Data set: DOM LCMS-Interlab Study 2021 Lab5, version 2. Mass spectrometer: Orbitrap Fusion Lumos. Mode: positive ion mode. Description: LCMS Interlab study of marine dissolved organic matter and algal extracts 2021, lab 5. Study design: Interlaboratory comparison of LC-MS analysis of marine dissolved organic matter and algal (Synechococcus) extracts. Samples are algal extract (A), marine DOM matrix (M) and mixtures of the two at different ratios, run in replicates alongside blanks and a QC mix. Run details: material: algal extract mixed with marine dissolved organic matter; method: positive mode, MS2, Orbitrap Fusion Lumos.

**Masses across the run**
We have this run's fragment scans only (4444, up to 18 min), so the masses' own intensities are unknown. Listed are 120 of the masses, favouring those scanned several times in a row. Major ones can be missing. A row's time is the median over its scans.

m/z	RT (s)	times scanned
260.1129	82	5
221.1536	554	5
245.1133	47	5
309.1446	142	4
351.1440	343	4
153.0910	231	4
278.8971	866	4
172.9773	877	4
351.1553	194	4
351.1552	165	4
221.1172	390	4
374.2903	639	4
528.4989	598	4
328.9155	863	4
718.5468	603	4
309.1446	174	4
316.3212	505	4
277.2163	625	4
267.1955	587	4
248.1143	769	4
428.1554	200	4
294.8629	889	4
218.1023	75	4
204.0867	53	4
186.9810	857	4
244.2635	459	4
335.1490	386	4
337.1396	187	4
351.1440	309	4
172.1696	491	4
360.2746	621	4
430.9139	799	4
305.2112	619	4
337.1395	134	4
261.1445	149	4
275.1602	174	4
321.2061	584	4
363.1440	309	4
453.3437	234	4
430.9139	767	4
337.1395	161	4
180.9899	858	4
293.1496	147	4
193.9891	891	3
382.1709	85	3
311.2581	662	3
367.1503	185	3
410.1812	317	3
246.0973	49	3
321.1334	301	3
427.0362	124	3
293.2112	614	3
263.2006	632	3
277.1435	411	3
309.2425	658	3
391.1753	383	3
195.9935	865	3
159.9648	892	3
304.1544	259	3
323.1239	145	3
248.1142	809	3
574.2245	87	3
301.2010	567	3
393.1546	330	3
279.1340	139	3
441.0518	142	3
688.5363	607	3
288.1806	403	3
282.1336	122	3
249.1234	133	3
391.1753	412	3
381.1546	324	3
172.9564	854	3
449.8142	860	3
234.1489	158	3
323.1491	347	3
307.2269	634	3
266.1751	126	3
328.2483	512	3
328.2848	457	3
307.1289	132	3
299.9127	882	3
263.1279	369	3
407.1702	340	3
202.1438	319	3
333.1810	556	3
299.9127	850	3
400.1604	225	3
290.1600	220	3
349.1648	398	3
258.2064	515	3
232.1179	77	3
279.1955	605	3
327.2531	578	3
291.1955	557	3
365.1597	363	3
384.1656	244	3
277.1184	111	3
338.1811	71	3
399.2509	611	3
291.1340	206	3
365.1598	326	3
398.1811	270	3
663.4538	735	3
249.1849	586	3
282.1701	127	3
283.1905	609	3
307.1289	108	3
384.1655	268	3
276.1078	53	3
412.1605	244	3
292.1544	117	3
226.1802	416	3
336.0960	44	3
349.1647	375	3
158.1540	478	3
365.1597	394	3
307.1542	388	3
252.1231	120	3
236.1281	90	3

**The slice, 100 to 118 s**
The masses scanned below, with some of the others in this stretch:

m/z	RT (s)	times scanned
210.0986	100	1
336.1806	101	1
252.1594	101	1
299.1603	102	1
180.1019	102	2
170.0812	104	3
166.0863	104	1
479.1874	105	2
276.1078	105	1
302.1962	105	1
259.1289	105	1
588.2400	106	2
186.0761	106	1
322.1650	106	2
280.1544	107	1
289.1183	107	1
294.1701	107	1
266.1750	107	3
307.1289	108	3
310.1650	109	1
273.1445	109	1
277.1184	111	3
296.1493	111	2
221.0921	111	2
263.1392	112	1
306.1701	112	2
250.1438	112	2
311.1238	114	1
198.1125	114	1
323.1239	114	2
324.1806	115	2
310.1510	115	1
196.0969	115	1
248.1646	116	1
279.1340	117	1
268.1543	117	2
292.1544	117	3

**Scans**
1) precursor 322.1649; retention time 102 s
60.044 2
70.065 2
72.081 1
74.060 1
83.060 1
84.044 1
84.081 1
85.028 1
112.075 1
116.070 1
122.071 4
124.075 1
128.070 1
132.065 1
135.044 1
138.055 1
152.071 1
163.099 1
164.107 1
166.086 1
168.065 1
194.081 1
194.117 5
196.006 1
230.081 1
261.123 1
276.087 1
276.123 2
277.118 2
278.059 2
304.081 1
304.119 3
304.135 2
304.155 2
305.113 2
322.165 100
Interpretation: Best ion formula, uncertain: C17H24NO5+.
Assigned peaks: 60.044 C2H6NO+; 70.065 C4H8N+; 72.081 C4H10N+; 74.060 C3H8NO+; 84.044 C4H6NO+; 84.081 C5H10N+; 85.028 C4H5O2+; 112.075 C6H10NO+; 116.070 C5H10NO2+; 128.070 C6H10NO2+; 132.065 C5H10NO3+; 135.044 C8H7O2+; 138.055 C7H8NO2+; 152.071 C8H10NO2+; 163.099 C10H13NO+•; 164.107 C10H14NO+; 166.086 C9H12NO2+; 168.065 C8H10NO3+; 194.081 C10H12NO3+; 194.117 C11H16NO2+; 276.123 C15H18NO4+; 322.165 C17H24NO5+ precursor

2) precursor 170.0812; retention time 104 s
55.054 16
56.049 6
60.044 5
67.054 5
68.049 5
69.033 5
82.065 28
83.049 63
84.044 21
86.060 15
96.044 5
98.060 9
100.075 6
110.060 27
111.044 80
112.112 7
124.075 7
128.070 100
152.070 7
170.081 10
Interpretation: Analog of 2-Acetamidophenol (CC(=O)Nc1ccccc1O); mass difference +18.0106, +H2O. Ion formula C8H12NO3+. The link is tentative.
Assigned peaks: 55.054 C4H7+; 67.054 C5H7+; 82.065 C5H8N+; 83.049 C5H7O+; 98.060 C5H8NO+; 100.075 C5H10NO+; 110.060 C6H8NO+; 111.044 C6H7O2+; 128.070 C6H10NO2+; 152.070 C8H10NO2+; 170.081 C8H12NO3+ precursor

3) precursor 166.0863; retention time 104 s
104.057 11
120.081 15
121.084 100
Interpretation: The ion is C9H12NO2+. Some main peaks are unassigned, so the spectrum may be mixed.

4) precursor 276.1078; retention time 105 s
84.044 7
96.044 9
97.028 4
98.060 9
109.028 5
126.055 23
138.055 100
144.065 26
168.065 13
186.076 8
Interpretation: The ion is C11H18NO7+.
Assigned peaks: 84.044 C4H6NO+; 96.044 C5H6NO+; 98.060 C5H8NO+; 109.028 C6H5O2+; 126.055 C6H8NO2+; 138.055 C7H8NO2+; 144.065 C6H10NO3+; 168.065 C8H10NO3+; 186.076 C8H12NO4+

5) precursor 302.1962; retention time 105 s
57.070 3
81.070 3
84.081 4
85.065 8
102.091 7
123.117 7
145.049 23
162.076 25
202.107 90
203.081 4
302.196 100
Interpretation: Likely CC1(C)CC(O)CC(C)(C)N1CCOC(=O)CCC(=O)O (C15H27NO5, [M+H]+).
Ranked candidates for C15H27NO5 [M+H]+: 0.73 CC1(C)CC(O)CC(C)(C)N1CCOC(=O)CCC(=O)O; 0.27 none of these
Assigned peaks: 84.081 C5H10N+ tetrahydropyridinium (piperidine type); 85.065 C5H9O+; 102.091 C5H12NO+; 123.117 C9H15+; 145.049 C6H9O4+ (*CCOC(=O)CCC(=O)O); 162.076 C6H12NO4+; 202.107 C9H16NO4+; 302.196 C15H28NO5+ precursor

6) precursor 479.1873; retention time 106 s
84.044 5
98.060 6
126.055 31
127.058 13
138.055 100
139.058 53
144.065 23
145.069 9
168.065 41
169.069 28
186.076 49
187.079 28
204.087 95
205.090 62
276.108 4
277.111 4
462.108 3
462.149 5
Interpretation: [M+H-H2O]+ of C19H32N2O13; probably (NAG)(NAM)-None, CC(=O)NC1C(OC2C(CO)OC(O)C(NC(C)=O)C2OC(C)C(=O)O)OC(CO)C(O)C1O or a near isomer. Likely class: Organooxygen compounds.
Ranked candidates: 0.13 (NAG)(NAM)-None, CC(=O)NC1C(OC2C(CO)OC(O)C(NC(C)=O)C2OC(C)C(=O)O)OC(CO)C(O)C1O as [M+H-H2O]+; 0.04 (NAG)(anNAM)-None, CC(=O)NC1C(OC2C3COC(O3)C(NC(C)=O)C2OC(C)C(=O)O)OC(CO)C(O)C1O as [M+H]+; 0.83 none of these
Assigned peaks: 84.044 C4H6NO+; 98.060 C5H8NO+; 126.055 C6H8NO2+; 138.055 C7H8NO2+; 144.065 C6H10NO3+; 168.065 C8H10NO3+; 186.076 C8H12NO4+; 204.087 C8H14NO5+

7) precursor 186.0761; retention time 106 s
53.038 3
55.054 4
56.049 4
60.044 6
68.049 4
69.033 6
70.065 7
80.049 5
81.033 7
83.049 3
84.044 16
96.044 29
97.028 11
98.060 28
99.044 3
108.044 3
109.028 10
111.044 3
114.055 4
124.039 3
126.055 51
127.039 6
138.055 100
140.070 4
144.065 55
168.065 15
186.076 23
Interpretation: The ion is C8H12NO4+.
Assigned peaks: 56.049 C3H6N+; 60.044 C2H6NO+; 69.033 C4H5O+; 70.065 C4H8N+; 80.049 C5H6N+; 81.033 C5H5O+; 84.044 C4H6NO+; 96.044 C5H6NO+; 97.028 C5H5O2+; 98.060 C5H8NO+; 109.028 C6H5O2+; 126.055 C6H8NO2+; 127.039 C6H7O3+; 138.055 C7H8NO2+; 144.065 C6H10NO3+; 168.065 C8H10NO3+; 186.076 C8H12NO4+ precursor

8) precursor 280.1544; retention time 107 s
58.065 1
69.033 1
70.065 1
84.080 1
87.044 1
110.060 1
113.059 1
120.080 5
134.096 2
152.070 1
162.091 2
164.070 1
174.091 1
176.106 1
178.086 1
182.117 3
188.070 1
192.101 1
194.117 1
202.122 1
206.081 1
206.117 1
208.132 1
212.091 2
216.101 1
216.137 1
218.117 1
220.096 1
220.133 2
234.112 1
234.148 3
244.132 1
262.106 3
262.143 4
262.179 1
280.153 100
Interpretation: The ion is C15H22NO4+.
Assigned peaks: 58.065 C3H8N+; 69.033 C4H5O+; 70.065 C4H8N+; 84.080 C5H10N+; 87.044 C4H7O2+; 110.060 C6H8NO+; 113.059 C6H9O2+; 120.080 C8H10N+; 134.096 C9H12N+; 152.070 C8H10NO2+; 162.091 C10H12NO+; 164.070 C9H10NO2+; 174.091 C11H12NO+; 176.106 C11H14NO+; 178.086 C10H12NO2+; 182.117 C10H16NO2+; 192.101 C11H14NO2+; 194.117 C11H16NO2+; 202.122 C13H16NO+; 206.081 C11H12NO3+; 206.117 C12H16NO2+; 208.132 C12H18NO2+; 212.091 C10H14NO4+; 216.101 C13H14NO2+; 216.137 C14H18NO+; 218.117 C13H16NO2+; 220.096 C12H14NO3+; 220.133 C13H18NO2+; 234.112 C13H16NO3+; 234.148 C14H20NO2+; 244.132 C15H18NO2+; 262.143 C15H20NO3+; 280.153 C15H22NO4+ precursor

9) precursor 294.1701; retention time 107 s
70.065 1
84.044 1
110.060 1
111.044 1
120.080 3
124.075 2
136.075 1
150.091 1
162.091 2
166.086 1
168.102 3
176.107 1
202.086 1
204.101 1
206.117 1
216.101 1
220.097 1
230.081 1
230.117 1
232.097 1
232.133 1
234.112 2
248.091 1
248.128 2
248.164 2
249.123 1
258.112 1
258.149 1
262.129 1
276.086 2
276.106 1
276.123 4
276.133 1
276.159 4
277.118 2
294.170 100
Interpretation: The ion is C16H24NO4+.
Assigned peaks: 70.065 C4H8N+; 84.044 C4H6NO+; 110.060 C6H8NO+; 111.044 C6H7O2+; 120.080 C8H10N+; 124.075 C7H10NO+; 136.075 C8H10NO+; 150.091 C9H12NO+; 162.091 C10H12NO+; 166.086 C9H12NO2+; 168.102 C9H14NO2+; 176.107 C11H14NO+; 204.101 C12H14NO2+; 206.117 C12H16NO2+; 216.101 C13H14NO2+; 220.097 C12H14NO3+; 230.117 C14H16NO2+; 232.097 C13H14NO3+; 232.133 C14H18NO2+; 234.112 C13H16NO3+; 248.128 C14H18NO3+; 248.164 C15H22NO2+; 258.149 C16H20NO2+; 276.159 C16H22NO3+; 294.170 C16H24NO4+ precursor

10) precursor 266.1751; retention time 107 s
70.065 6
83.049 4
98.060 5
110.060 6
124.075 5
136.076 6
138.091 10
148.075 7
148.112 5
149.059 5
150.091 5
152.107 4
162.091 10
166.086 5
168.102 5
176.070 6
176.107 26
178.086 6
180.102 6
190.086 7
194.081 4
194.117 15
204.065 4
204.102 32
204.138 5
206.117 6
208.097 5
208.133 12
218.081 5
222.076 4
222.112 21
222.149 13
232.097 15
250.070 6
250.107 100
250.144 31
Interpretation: Best ion formula, uncertain: C15H24NO3+.
Assigned peaks: 70.065 C4H8N+; 83.049 C5H7O+; 98.060 C5H8NO+; 110.060 C6H8NO+; 124.075 C7H10NO+; 136.076 C8H10NO+; 138.091 C8H12NO+; 148.075 C9H10NO+; 148.112 C10H14N+; 149.059 C9H9O2+; 150.091 C9H12NO+; 152.107 C9H14NO+; 162.091 C10H12NO+; 166.086 C9H12NO2+; 168.102 C9H14NO2+; 176.107 C11H14NO+; 178.086 C10H12NO2+; 180.102 C10H14NO2+; 194.081 C10H12NO3+; 194.117 C11H16NO2+; 204.102 C12H14NO2+; 204.138 C13H18NO+; 206.117 C12H16NO2+; 208.097 C11H14NO3+; 208.133 C12H18NO2+; 222.112 C12H16NO3+; 222.149 C13H20NO2+; 250.144 C14H20NO3+

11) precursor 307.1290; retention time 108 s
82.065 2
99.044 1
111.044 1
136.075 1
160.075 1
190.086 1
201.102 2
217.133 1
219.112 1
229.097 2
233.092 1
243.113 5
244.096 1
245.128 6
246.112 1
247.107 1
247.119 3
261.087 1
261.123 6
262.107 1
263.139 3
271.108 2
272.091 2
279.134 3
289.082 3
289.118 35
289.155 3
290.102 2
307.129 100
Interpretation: The ion is C15H19N2O5+.
Assigned peaks: 82.065 C5H8N+; 201.102 C12H13N2O+; 229.097 C13H13N2O2+; 243.113 C14H15N2O2+; 245.128 C14H17N2O2+; 261.123 C14H17N2O3+; 263.139 C14H19N2O3+; 271.108 C15H15N2O3+; 272.091 C15H14NO4+; 279.134 C14H19N2O4+; 289.118 C15H17N2O4+; 290.102 C15H16NO5+; 307.129 C15H19N2O5+ precursor

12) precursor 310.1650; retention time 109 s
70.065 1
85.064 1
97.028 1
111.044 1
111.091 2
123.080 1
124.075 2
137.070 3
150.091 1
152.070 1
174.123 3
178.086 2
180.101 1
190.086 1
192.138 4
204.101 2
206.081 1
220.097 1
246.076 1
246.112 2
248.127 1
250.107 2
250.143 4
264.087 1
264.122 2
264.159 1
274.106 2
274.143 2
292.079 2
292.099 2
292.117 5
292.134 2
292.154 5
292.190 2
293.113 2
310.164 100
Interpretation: The ion is C16H24NO5+. This ion alone may not settle the call.
Assigned peaks: 70.065 C4H8N+; 85.064 C5H9O+; 97.028 C5H5O2+; 111.044 C6H7O2+; 123.080 C8H11O+; 124.075 C7H10NO+; 150.091 C9H12NO+; 152.070 C8H10NO2+; 178.086 C10H12NO2+; 180.101 C10H14NO2+; 190.086 C11H12NO2+; 192.138 C12H18NO+; 204.101 C12H14NO2+; 206.081 C11H12NO3+; 220.097 C12H14NO3+; 246.112 C14H16NO3+; 248.127 C14H18NO3+; 250.107 C13H16NO4+; 250.143 C14H20NO3+; 264.122 C14H18NO4+; 264.159 C15H22NO3+; 274.143 C16H20NO3+; 292.154 C16H22NO4+; 310.164 C16H24NO5+ precursor

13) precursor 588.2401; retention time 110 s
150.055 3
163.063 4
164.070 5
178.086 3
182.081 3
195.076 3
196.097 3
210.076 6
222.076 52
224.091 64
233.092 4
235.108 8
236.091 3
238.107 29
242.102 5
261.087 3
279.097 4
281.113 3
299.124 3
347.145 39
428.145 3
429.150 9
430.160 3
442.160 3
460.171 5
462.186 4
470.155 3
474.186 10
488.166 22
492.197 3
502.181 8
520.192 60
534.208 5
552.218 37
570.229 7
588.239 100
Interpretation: Neutral losses: H2O to 570.229, 2 H2O to 552.218. Ranked ion formulas (unconfirmed): C25H38N3O13+, score 0.31.

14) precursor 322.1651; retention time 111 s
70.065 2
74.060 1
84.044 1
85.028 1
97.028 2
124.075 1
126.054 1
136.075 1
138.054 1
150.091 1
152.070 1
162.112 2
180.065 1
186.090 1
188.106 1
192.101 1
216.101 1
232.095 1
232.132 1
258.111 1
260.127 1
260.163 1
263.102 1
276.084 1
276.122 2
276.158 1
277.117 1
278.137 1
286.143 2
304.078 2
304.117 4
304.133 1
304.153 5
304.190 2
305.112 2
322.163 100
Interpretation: The ion is C17H24NO5+.
Assigned peaks: 70.065 C4H8N+; 74.060 C3H8NO+; 84.044 C4H6NO+; 85.028 C4H5O2+; 97.028 C5H5O2+; 124.075 C7H10NO+; 126.054 C6H8NO2+; 136.075 C8H10NO+; 138.054 C7H8NO2+; 150.091 C9H12NO+; 152.070 C8H10NO2+; 162.112 C7H16NO3+; 180.065 C9H10NO3+; 186.090 C12H12NO+; 188.106 C12H14NO+; 192.101 C11H14NO2+; 216.101 C13H14NO2+; 232.132 C14H18NO2+; 260.127 C15H18NO3+; 260.163 C16H22NO2+; 276.122 C15H18NO4+; 276.158 C16H22NO3+; 286.143 C17H20NO3+; 304.153 C17H22NO4+; 322.163 C17H24NO5+ precursor

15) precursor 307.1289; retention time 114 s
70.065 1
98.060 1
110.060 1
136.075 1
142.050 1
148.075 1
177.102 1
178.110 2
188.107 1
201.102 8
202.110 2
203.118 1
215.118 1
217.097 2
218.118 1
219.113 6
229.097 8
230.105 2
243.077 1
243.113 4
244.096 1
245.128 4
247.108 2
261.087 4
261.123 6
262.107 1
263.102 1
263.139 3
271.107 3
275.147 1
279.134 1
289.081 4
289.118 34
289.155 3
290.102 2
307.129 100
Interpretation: The ion is C15H19N2O5+.
Assigned peaks: 98.060 C5H8NO+; 110.060 C6H8NO+; 201.102 C12H13N2O+; 215.118 C13H15N2O+; 217.097 C12H13N2O2+; 219.113 C12H15N2O2+; 229.097 C13H13N2O2+; 243.113 C14H15N2O2+; 245.128 C14H17N2O2+; 247.108 C13H15N2O3+; 261.087 C13H13N2O4+; 261.123 C14H17N2O3+; 263.139 C14H19N2O3+; 271.107 C15H15N2O3+; 279.134 C14H19N2O4+; 289.118 C15H17N2O4+; 290.102 C15H16NO5+; 307.129 C15H19N2O5+ precursor

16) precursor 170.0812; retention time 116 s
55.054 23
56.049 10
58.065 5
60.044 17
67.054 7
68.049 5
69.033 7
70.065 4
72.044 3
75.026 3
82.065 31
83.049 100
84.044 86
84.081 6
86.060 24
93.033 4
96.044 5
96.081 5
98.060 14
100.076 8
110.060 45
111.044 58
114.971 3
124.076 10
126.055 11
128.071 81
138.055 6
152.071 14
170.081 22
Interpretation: The ion is C8H12NO3+.
Assigned peaks: 55.054 C4H7+; 56.049 C3H6N+; 58.065 C3H8N+; 60.044 C2H6NO+; 67.054 C5H7+; 68.049 C4H6N+; 69.033 C4H5O+; 82.065 C5H8N+; 83.049 C5H7O+; 84.044 C4H6NO+; 84.081 C5H10N+; 86.060 C4H8NO+; 96.044 C5H6NO+; 96.081 C6H10N+; 98.060 C5H8NO+; 100.076 C5H10NO+; 110.060 C6H8NO+; 111.044 C6H7O2+; 124.076 C7H10NO+; 126.055 C6H8NO2+; 128.071 C6H10NO2+; 138.055 C7H8NO2+; 152.071 C8H10NO2+; 170.081 C8H12NO3+ precursor

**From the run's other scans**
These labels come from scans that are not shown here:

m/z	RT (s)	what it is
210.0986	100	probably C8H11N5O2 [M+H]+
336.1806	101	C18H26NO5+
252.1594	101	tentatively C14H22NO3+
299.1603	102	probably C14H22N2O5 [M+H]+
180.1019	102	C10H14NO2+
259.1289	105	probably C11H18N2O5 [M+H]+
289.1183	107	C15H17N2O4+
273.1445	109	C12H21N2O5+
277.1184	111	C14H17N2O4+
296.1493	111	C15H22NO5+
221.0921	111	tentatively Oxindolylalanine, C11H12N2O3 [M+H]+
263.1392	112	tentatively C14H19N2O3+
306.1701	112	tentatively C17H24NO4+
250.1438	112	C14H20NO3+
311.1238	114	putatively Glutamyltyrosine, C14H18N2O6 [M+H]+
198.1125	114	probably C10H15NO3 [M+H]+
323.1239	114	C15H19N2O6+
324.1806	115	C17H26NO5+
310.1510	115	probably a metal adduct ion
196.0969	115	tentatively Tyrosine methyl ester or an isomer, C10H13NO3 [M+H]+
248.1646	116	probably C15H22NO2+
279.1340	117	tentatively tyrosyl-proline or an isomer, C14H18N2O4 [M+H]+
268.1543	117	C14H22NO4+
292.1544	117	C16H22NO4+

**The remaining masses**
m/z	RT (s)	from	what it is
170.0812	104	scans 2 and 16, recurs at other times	C8H12NO3+ (perhaps background, or a peak's tail)
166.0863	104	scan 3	probably C9H12NO2+ (the spectrum may be mixed)
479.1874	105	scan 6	likely (NAG)(NAM)-None or an isomer, C19H32N2O13 [M+H-H2O]+
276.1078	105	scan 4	C11H18NO7+
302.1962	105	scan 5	likely CC1(C)CC(O)CC(C)(C)N1CCOC(=O)CCC(=O)O, C15H27NO5 [M+H]+, usually a lab contaminant
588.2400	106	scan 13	unknown
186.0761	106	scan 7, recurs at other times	C8H12NO4+ (perhaps background, or a peak's tail)
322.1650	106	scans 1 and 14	tentatively C17H24NO5+
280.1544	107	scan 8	C15H22NO4+
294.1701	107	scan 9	C16H24NO4+
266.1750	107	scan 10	tentatively C15H24NO3+
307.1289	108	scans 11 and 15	C15H19N2O5+
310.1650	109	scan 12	probably C16H24NO5+